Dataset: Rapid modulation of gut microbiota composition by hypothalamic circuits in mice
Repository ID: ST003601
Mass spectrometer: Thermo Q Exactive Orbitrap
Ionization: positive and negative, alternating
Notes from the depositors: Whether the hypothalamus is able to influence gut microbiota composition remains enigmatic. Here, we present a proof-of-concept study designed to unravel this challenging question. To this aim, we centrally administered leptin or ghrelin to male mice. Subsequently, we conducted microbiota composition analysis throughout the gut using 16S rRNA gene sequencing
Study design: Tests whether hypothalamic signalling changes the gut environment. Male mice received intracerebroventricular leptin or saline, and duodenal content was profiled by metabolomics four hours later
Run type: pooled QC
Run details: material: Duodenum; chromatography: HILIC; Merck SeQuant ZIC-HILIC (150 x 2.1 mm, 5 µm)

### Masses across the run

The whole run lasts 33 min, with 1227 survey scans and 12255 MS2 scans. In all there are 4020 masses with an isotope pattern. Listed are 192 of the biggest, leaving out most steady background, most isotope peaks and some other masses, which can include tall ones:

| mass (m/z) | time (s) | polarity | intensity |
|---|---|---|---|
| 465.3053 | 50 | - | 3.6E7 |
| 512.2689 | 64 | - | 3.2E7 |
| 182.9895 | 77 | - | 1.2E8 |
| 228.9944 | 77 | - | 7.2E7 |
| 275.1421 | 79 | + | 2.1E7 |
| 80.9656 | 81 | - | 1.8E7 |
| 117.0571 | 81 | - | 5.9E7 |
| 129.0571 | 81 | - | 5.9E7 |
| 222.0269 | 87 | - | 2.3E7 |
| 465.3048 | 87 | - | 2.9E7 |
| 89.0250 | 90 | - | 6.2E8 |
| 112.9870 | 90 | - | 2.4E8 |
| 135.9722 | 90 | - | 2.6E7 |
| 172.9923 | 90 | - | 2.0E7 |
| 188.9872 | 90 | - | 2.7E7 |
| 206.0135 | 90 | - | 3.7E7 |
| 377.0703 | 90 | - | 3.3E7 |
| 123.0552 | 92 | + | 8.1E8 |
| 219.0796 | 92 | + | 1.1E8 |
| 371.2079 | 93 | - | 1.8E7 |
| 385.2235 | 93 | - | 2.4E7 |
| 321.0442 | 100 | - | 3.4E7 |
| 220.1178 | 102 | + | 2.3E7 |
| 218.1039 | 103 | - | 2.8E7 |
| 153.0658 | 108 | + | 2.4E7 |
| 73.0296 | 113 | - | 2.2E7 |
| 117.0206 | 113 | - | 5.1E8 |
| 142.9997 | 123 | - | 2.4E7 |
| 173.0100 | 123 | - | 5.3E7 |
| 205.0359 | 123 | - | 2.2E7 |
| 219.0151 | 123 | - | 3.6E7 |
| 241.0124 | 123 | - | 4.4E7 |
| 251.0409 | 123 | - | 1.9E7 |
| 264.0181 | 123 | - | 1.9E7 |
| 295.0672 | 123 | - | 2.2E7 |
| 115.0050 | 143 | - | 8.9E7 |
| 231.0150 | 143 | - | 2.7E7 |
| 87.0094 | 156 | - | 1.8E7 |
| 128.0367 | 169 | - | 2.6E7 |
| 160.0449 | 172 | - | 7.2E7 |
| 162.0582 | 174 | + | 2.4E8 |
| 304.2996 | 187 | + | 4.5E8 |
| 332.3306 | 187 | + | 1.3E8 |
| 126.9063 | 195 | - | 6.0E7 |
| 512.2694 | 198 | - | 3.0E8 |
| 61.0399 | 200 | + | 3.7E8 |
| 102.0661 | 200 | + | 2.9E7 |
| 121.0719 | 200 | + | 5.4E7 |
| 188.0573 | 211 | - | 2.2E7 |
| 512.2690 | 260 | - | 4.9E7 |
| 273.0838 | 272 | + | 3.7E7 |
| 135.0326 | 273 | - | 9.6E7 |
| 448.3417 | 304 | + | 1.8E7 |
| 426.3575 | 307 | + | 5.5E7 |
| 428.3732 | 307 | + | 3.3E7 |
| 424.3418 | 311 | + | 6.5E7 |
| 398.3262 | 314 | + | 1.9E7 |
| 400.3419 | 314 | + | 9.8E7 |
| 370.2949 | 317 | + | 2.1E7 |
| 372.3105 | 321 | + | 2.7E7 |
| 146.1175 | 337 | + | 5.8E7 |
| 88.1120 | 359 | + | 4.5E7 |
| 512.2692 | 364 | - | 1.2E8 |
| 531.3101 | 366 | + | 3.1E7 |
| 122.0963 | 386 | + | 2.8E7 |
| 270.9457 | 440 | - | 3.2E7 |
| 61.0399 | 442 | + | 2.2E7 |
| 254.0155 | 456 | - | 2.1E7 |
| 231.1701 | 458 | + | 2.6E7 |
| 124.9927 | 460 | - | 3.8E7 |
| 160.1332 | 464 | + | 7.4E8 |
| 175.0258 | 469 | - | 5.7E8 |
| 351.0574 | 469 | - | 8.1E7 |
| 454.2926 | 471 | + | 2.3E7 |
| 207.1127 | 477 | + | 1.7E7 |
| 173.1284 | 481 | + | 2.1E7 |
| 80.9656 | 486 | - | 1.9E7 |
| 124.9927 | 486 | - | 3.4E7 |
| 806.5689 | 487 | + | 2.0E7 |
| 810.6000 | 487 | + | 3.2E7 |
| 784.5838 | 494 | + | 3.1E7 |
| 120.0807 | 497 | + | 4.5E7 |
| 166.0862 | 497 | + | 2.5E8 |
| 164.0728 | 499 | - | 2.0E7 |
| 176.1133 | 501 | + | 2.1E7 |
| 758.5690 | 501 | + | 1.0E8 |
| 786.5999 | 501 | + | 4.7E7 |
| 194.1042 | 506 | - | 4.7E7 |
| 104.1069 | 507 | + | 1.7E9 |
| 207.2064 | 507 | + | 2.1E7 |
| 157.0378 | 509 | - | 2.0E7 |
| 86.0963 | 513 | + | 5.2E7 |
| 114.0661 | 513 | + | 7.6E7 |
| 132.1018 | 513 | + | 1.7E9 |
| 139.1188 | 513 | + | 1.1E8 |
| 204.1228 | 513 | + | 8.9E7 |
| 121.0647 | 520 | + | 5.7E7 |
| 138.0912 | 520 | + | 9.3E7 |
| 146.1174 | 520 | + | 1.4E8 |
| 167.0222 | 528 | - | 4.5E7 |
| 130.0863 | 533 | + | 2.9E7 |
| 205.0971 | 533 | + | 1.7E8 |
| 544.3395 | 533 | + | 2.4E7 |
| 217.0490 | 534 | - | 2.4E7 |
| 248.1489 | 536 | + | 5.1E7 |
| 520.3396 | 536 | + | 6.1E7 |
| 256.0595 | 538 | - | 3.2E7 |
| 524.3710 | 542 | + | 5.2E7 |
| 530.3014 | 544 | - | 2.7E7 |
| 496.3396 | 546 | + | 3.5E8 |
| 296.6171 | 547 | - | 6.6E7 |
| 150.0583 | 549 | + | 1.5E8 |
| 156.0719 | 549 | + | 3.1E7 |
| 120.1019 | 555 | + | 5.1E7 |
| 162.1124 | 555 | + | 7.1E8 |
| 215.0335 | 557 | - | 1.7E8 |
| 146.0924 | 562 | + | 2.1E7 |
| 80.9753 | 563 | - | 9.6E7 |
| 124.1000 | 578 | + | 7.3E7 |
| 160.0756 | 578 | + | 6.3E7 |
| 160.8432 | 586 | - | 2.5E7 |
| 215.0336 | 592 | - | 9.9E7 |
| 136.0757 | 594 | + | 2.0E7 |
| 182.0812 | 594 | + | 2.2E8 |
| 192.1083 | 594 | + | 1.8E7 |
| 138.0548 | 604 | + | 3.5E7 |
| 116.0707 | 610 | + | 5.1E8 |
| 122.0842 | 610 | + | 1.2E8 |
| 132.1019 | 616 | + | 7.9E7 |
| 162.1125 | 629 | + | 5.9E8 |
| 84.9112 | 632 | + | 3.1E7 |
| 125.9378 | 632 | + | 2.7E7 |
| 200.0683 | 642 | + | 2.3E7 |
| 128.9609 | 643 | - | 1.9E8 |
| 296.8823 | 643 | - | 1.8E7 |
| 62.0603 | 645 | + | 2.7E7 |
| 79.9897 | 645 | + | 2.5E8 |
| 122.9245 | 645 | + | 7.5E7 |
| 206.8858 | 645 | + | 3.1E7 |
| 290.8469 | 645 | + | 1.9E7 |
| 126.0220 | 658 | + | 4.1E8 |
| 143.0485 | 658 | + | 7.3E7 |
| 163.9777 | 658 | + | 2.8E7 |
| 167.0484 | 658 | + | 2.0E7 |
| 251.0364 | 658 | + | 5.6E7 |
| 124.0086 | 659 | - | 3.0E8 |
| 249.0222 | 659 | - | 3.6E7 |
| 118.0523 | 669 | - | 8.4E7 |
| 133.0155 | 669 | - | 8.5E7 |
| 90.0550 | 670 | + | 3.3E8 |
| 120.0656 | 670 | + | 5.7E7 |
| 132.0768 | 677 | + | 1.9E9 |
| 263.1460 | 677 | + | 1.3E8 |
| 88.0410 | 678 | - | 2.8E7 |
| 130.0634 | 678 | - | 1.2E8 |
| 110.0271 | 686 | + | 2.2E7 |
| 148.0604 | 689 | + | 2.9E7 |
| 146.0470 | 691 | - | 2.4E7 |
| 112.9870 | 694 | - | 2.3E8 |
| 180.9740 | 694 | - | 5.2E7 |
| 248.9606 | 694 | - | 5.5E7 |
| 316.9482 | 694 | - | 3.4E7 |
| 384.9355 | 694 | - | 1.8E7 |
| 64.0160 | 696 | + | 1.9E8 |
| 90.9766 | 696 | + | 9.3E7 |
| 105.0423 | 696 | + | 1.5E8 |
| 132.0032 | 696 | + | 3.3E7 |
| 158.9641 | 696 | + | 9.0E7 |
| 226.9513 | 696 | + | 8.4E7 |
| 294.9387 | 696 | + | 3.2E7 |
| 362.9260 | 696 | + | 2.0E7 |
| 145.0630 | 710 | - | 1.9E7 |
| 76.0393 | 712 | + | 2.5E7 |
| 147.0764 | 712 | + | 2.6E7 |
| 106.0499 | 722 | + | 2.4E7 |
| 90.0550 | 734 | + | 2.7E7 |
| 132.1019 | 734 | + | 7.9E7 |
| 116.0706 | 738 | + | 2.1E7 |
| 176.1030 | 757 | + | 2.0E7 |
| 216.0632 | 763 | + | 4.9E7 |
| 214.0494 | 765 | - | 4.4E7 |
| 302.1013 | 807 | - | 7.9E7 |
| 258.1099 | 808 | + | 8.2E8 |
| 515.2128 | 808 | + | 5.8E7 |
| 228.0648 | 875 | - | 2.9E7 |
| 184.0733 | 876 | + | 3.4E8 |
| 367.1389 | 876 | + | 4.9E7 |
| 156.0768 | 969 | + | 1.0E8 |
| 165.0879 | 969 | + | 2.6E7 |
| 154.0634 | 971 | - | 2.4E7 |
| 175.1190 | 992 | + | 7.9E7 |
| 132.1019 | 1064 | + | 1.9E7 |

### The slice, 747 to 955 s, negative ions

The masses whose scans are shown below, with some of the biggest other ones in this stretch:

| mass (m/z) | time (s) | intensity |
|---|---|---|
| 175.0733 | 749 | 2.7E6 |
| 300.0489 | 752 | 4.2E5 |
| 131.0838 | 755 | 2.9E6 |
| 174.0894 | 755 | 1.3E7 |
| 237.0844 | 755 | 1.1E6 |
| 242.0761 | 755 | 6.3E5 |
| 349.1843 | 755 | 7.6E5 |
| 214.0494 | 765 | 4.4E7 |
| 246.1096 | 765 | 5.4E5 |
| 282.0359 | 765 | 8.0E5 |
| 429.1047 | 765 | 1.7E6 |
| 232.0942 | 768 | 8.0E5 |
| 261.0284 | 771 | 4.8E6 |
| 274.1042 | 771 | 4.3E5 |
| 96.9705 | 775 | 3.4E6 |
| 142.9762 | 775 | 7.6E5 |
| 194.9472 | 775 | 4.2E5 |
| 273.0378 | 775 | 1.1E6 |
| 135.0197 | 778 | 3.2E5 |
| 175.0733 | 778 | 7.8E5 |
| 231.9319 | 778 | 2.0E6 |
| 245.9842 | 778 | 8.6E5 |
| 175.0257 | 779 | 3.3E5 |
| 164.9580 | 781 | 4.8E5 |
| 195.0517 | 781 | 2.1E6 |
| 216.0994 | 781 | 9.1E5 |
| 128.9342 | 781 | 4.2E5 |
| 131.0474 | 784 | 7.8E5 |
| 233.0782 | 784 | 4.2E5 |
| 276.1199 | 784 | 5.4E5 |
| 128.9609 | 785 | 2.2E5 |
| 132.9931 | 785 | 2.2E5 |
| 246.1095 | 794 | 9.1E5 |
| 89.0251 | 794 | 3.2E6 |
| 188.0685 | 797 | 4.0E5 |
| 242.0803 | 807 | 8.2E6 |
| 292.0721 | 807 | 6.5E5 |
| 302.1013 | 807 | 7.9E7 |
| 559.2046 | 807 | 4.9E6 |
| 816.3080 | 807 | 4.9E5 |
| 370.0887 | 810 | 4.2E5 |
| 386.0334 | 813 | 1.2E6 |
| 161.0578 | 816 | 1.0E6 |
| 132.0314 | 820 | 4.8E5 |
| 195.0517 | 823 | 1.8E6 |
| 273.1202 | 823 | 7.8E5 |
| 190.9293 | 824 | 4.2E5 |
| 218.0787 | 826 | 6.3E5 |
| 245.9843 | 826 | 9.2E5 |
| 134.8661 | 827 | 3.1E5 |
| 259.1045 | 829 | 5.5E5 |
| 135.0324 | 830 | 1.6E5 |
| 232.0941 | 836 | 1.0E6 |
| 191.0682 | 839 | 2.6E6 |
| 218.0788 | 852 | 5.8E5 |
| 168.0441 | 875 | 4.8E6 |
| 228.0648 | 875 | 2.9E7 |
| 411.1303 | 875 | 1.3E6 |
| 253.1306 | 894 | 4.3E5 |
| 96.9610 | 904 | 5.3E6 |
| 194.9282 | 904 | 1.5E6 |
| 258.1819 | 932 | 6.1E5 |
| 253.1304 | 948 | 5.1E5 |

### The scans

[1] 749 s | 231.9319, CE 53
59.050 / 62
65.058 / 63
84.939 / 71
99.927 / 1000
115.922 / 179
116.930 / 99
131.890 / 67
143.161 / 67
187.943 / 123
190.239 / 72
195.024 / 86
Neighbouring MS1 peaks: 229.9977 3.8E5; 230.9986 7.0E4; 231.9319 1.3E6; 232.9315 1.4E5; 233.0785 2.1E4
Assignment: Likely inorganic or metal-containing ion. (p = 0.80)

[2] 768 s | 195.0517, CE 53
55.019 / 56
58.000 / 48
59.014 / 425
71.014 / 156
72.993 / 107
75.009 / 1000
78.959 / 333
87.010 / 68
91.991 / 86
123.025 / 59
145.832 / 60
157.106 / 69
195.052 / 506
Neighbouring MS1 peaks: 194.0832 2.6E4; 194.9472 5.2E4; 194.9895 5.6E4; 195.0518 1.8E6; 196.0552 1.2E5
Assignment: Ion formula probably C6H11O7-. (p = 0.89). Class: Organooxygen compounds.
Peak formulas, by exact mass: 55.019 C3H3O- (loss of C3H8O6); 59.014 C2H3O2- (loss of C4H8O5); 71.014 C3H3O2- (loss of C3H8O5); 72.993 C2HO3- (loss of C4H10O4); 75.009 C2H3O3- (loss of C4H8O4); 87.010 C3H3O3- (loss of C3H8O4); 195.052 C6H11O7- (precursor)

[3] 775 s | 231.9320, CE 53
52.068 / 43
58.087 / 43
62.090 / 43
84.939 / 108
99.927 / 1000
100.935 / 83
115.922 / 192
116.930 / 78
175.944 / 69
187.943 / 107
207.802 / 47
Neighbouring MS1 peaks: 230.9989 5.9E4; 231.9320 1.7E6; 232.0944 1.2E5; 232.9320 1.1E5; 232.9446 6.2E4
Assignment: Likely inorganic or metal-containing ion. (p = 0.80)

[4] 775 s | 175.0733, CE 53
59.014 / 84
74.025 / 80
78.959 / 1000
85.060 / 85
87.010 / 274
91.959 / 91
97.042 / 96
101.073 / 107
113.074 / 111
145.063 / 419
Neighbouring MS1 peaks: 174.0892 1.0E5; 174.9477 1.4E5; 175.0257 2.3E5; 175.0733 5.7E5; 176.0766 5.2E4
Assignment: Losses from the precursor: CH2O to 145.063, C2H2O3 to 101.073. Fragments with one fitting formula: 74.025 C2H4NO2-, 59.014 C2H3O2-. No confident formula. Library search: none.

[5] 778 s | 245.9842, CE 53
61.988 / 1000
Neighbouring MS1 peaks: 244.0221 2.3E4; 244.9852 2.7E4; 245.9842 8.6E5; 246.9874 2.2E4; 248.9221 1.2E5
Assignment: Candidate ion formulas, none certain: C4H9NO7PS-, score 0.24. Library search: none.

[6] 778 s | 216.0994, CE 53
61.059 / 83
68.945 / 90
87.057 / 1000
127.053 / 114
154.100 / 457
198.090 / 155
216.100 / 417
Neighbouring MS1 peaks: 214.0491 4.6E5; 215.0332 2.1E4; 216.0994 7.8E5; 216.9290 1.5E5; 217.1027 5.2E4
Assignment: [M-H]- of C8H15N3O4; a weak lead is Alanyl-l-glutamine, CC(N)C(=O)NC(CCC(N)=O)C(=O)O or something close to it. A better scan would help confirm this. (p = 0.52).
Peak formulas, by exact mass: 87.057 C3H7N2O- (loss of C5H7NO3); 216.100 C8H14N3O4- (precursor)

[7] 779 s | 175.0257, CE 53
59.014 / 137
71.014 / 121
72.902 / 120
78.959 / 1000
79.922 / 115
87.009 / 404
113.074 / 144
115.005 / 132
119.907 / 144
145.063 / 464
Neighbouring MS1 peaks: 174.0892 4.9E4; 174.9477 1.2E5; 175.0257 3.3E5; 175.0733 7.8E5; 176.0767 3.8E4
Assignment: Fragments with one fitting formula: 87.009 C3H3O3-, 71.014 C3H3O2-, 59.014 C2H3O2-. No confident formula. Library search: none. The spectrum may be mixed.

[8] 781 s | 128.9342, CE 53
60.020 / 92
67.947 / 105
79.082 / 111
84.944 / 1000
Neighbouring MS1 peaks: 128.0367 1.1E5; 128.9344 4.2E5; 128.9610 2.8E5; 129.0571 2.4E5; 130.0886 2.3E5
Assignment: Likely inorganic or metal-containing ion. (p = 0.65) The spectrum may be mixed.

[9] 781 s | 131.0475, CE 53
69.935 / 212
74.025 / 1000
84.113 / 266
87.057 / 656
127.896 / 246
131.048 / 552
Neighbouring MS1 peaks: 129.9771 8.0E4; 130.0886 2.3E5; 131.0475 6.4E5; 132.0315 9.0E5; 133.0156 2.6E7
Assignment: Losses from the precursor: CO2 to 87.057. Fragments with one fitting formula: 74.025 C2H4NO2-. Commonly read as 74.025 (glycinate), though other structures fit. No confident formula. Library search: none.

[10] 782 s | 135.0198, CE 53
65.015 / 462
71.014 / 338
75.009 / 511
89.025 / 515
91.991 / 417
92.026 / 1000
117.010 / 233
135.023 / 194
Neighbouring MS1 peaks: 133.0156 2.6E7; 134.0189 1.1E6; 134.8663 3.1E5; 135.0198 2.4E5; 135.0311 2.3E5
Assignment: Fragments with one fitting formula: 71.014 C3H3O2-. No confident formula. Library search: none. The spectrum may be mixed.

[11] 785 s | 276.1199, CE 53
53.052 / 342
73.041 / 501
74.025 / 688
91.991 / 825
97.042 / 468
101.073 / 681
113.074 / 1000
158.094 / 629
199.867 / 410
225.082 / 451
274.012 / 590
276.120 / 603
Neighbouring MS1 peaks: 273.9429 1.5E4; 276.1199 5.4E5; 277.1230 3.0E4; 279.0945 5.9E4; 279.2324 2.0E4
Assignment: Ion formula probably C10H18N3O6-. A better scan would help confirm this. (p = 0.80).
Peak formulas, by exact mass: 73.041 C2H5N2O-; 74.025 C2H4NO2-; 97.042 C4H5N2O- (loss of C6H13NO5); 101.073 C4H9N2O- (loss of C6H9NO5); 158.094 C6H12N3O2- (loss of C4H6O4); 276.120 C10H18N3O6- (precursor)
Possible structures for C10H19N3O6 [M-H]- (probability): Thr-Ala-Ser, CC(NC(=O)C(N)C(C)O)C(=O)NC(CO)C(=O)O, p=7%; CCC(NC(=O)C(N)CO)C(=O)NC(CO)C(=O)O (in silico), p=5%; Gly-Thr-Thr, CC(O)C(NC(=O)C(NC(=O)CN)C(C)O)C(=O)O, p=3%; not listed, p=85%

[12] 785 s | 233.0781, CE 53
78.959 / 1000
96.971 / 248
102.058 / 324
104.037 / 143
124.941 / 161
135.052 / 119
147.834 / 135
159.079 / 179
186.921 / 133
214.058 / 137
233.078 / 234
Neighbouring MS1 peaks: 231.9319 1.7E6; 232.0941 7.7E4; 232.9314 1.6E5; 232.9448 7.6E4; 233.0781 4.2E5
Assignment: Losses from the precursor: C2H2O3 to 159.079, C5H7NO3 to 104.037. No confident formula. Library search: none.

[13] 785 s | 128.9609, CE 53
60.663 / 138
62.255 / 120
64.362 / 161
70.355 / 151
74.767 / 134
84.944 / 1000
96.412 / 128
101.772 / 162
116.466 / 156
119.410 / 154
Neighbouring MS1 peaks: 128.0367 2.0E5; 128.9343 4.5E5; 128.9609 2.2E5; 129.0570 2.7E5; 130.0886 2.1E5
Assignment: Likely inorganic or metal-containing ion. A better scan would help confirm this. (p = 0.78) The spectrum may be mixed.

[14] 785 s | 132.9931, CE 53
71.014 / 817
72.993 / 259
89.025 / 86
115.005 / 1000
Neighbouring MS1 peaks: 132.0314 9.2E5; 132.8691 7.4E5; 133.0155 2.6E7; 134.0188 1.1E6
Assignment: Fragments with one fitting formula: 71.014 C3H3O2-. No confident formula. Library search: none. The spectrum may be mixed.

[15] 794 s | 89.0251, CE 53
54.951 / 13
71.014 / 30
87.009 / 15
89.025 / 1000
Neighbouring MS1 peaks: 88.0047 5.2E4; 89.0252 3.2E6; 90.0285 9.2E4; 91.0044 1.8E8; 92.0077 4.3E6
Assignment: Likely formula C3H6O3 ([M-H]-, ion C3H5O3-). (p = 0.84).
Peak formulas, by exact mass: 71.014 C3H3O2- (loss of H2O); 89.025 C3H5O3- (precursor)
Possible structures for C3H6O3 [M-H]- (probability): Dihydroxyacetone, O=C(CO)CO, p=7%; Lactic acid, CC(O)C(=O)O, p=7%; 1,1-dihydroxypropan-2-one, CC(=O)C(O)O, p=7%; prop-2-ene-1,1,2-triol, C=C(O)C(O)O, p=5%; 3,3-dihydroxypropanal, O=CCC(O)O, p=4%; not listed, p=70%

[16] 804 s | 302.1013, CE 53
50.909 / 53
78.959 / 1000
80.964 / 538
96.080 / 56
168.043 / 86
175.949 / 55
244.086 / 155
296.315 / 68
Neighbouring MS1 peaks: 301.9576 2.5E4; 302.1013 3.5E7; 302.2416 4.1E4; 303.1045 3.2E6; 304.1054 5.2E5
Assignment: Ion formula probably C9H21NO8P-. Another ion of the same compound would help confirm this. (p = 0.73).
Peak formulas, by exact mass: 78.959 O3P-; 168.043 C4H11NO4P- (loss of C5H10O4)

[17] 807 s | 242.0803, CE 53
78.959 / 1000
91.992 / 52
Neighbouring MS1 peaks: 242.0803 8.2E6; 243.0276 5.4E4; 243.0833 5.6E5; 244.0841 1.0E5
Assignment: Likely formula C7H18NO6P ([M-H]-, ion C7H17NO6P-). A better scan would help confirm this. (p = 0.92).
Peak formulas, by exact mass: 78.959 O3P- (loss of C7H17NO3)

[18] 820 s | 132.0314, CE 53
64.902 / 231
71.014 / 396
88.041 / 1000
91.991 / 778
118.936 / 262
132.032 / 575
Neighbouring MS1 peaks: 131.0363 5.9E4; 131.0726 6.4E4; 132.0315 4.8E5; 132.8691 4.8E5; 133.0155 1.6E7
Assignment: Losses from the precursor: CO2 to 88.041. Fragments with one fitting formula: 71.014 C3H3O2-. No confident formula. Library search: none.

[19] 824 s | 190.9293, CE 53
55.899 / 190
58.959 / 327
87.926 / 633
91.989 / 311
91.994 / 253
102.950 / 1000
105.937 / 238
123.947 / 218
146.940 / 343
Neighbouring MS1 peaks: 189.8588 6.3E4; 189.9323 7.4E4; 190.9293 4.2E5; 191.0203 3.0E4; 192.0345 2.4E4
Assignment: Likely inorganic or metal-containing ion. (p = 0.80)

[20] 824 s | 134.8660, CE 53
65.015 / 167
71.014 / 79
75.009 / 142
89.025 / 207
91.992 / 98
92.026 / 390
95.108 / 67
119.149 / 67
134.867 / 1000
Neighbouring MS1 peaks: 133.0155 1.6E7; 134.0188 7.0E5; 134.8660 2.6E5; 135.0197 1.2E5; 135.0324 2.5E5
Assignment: No confident formula. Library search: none. The spectrum may be mixed.

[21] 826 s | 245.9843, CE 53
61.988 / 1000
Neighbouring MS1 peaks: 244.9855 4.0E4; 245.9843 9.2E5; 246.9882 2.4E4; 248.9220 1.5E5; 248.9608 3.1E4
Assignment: Candidate ion formulas, none certain: C4H9NO7PS-, score 0.27. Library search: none.

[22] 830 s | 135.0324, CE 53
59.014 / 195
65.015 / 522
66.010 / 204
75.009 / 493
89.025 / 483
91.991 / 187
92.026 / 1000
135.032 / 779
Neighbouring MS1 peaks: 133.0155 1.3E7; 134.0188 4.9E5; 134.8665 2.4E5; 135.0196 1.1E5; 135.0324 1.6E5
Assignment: Losses from the precursor: HNCO to 92.026. No confident formula. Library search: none. The spectrum may be mixed.

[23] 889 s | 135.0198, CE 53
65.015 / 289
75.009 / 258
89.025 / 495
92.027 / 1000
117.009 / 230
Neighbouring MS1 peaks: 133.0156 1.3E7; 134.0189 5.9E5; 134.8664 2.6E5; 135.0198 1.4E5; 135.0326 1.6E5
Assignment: Ion formula probably C6H3N2O2-. The spectrum may be mixed.

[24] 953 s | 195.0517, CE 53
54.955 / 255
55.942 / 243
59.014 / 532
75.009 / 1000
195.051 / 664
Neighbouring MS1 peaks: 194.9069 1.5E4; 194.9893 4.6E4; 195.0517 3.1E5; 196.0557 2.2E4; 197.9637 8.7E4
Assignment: Ion formula probably C6H11O7-. A better scan would help confirm this. (p = 0.81).
Peak formulas, by exact mass: 59.014 C2H3O2- (loss of C4H8O5); 75.009 C2H3O3- (loss of C4H8O4); 195.051 C6H11O7- (precursor)

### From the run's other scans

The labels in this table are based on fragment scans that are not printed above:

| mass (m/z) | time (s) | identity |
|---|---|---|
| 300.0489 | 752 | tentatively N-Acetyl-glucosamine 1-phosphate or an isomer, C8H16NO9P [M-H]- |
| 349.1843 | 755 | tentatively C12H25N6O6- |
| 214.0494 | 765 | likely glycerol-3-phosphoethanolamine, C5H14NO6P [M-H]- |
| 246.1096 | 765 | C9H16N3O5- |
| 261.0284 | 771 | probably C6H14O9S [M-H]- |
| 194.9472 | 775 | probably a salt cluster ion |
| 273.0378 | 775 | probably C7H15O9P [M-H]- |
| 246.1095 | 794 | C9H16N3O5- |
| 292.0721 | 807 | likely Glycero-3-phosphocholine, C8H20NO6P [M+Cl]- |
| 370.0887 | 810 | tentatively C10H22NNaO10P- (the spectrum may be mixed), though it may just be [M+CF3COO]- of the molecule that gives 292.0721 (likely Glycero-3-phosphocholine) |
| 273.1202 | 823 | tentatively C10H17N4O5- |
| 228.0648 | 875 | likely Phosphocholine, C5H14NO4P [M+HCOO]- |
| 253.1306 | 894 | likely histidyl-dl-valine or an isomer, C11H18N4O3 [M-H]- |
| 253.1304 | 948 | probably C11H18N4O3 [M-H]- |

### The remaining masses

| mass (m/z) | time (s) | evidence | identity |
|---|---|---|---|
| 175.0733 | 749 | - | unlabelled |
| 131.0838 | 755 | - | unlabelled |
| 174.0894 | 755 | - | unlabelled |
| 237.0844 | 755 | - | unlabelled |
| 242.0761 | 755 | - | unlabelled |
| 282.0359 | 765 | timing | probably [M-H+HCOONa]- of the molecule that gives 214.0494 (likely glycerol-3-phosphoethanolamine) |
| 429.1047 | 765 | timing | probably [2M-H]- of the molecule that gives 214.0494 (likely glycerol-3-phosphoethanolamine) |
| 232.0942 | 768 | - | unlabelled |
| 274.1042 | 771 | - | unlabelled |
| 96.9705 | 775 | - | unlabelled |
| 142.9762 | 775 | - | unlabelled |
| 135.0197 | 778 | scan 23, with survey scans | probably an isotope peak of 133.0155, and not the ion that its scan alone suggests |
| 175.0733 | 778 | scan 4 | unlabelled |
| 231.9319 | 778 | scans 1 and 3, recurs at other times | probably an inorganic or metal-containing ion (perhaps background, or a peak's tail) |
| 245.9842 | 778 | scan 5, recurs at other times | unlabelled (perhaps background, or a peak's tail) |
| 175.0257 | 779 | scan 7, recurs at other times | unlabelled (perhaps background, or a peak's tail) |
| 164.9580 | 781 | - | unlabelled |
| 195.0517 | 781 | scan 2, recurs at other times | tentatively C6H11O7- (perhaps background, or a peak's tail) |
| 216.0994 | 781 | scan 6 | tentatively Alanyl-l-glutamine or an isomer, C8H15N3O4 [M-H]- |
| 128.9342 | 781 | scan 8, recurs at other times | probably an inorganic or metal-containing ion (perhaps background, or a peak's tail) |
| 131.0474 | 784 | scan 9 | unlabelled |
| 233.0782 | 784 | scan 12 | unlabelled |
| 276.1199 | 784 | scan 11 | tentatively C10H18N3O6- |
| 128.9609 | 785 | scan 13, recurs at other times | probably an inorganic or metal-containing ion (perhaps background, or a peak's tail) |
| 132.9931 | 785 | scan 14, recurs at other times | unlabelled (perhaps background, or a peak's tail) |
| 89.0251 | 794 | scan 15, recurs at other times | probably C3H6O3 [M-H]- (perhaps background, or a peak's tail) |
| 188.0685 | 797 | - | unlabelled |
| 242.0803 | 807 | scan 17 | probably C7H18NO6P [M-H]- |
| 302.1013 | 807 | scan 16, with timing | probably [M+HCOO]- of the molecule that gives 292.0721 (likely Glycero-3-phosphocholine) |
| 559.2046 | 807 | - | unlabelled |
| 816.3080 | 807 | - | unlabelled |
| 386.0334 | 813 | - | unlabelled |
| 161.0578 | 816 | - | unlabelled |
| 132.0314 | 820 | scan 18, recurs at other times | unlabelled (perhaps background, or a peak's tail) |
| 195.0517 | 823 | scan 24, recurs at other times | tentatively C6H11O7- (perhaps background, or a peak's tail) |
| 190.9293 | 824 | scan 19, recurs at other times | probably an inorganic or metal-containing ion (perhaps background, or a peak's tail) |
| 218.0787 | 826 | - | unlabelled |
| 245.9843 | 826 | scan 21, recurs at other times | unlabelled (perhaps background, or a peak's tail) |
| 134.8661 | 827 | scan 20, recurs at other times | unlabelled (perhaps background, or a peak's tail) |
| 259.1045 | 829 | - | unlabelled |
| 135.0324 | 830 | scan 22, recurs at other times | unlabelled (perhaps background, or a peak's tail) |
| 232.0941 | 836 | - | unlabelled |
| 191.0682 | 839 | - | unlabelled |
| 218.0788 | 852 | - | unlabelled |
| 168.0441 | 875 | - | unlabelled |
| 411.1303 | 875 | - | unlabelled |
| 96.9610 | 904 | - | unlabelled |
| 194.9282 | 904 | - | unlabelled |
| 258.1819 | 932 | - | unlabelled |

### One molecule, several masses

- At 765 s, 3 masses probably come from one molecule, likely glycerol-3-phosphoethanolamine (C5H14NO6P): 214.0494 [M-H]-, 282.0359 [M-H+HCOONa]- and 429.1047 [2M-H]-.
- At 807 s, 2 masses probably come from one molecule, likely Glycero-3-phosphocholine (C8H20NO6P): 292.0721 [M+Cl]- and 302.1013 [M+HCOO]-.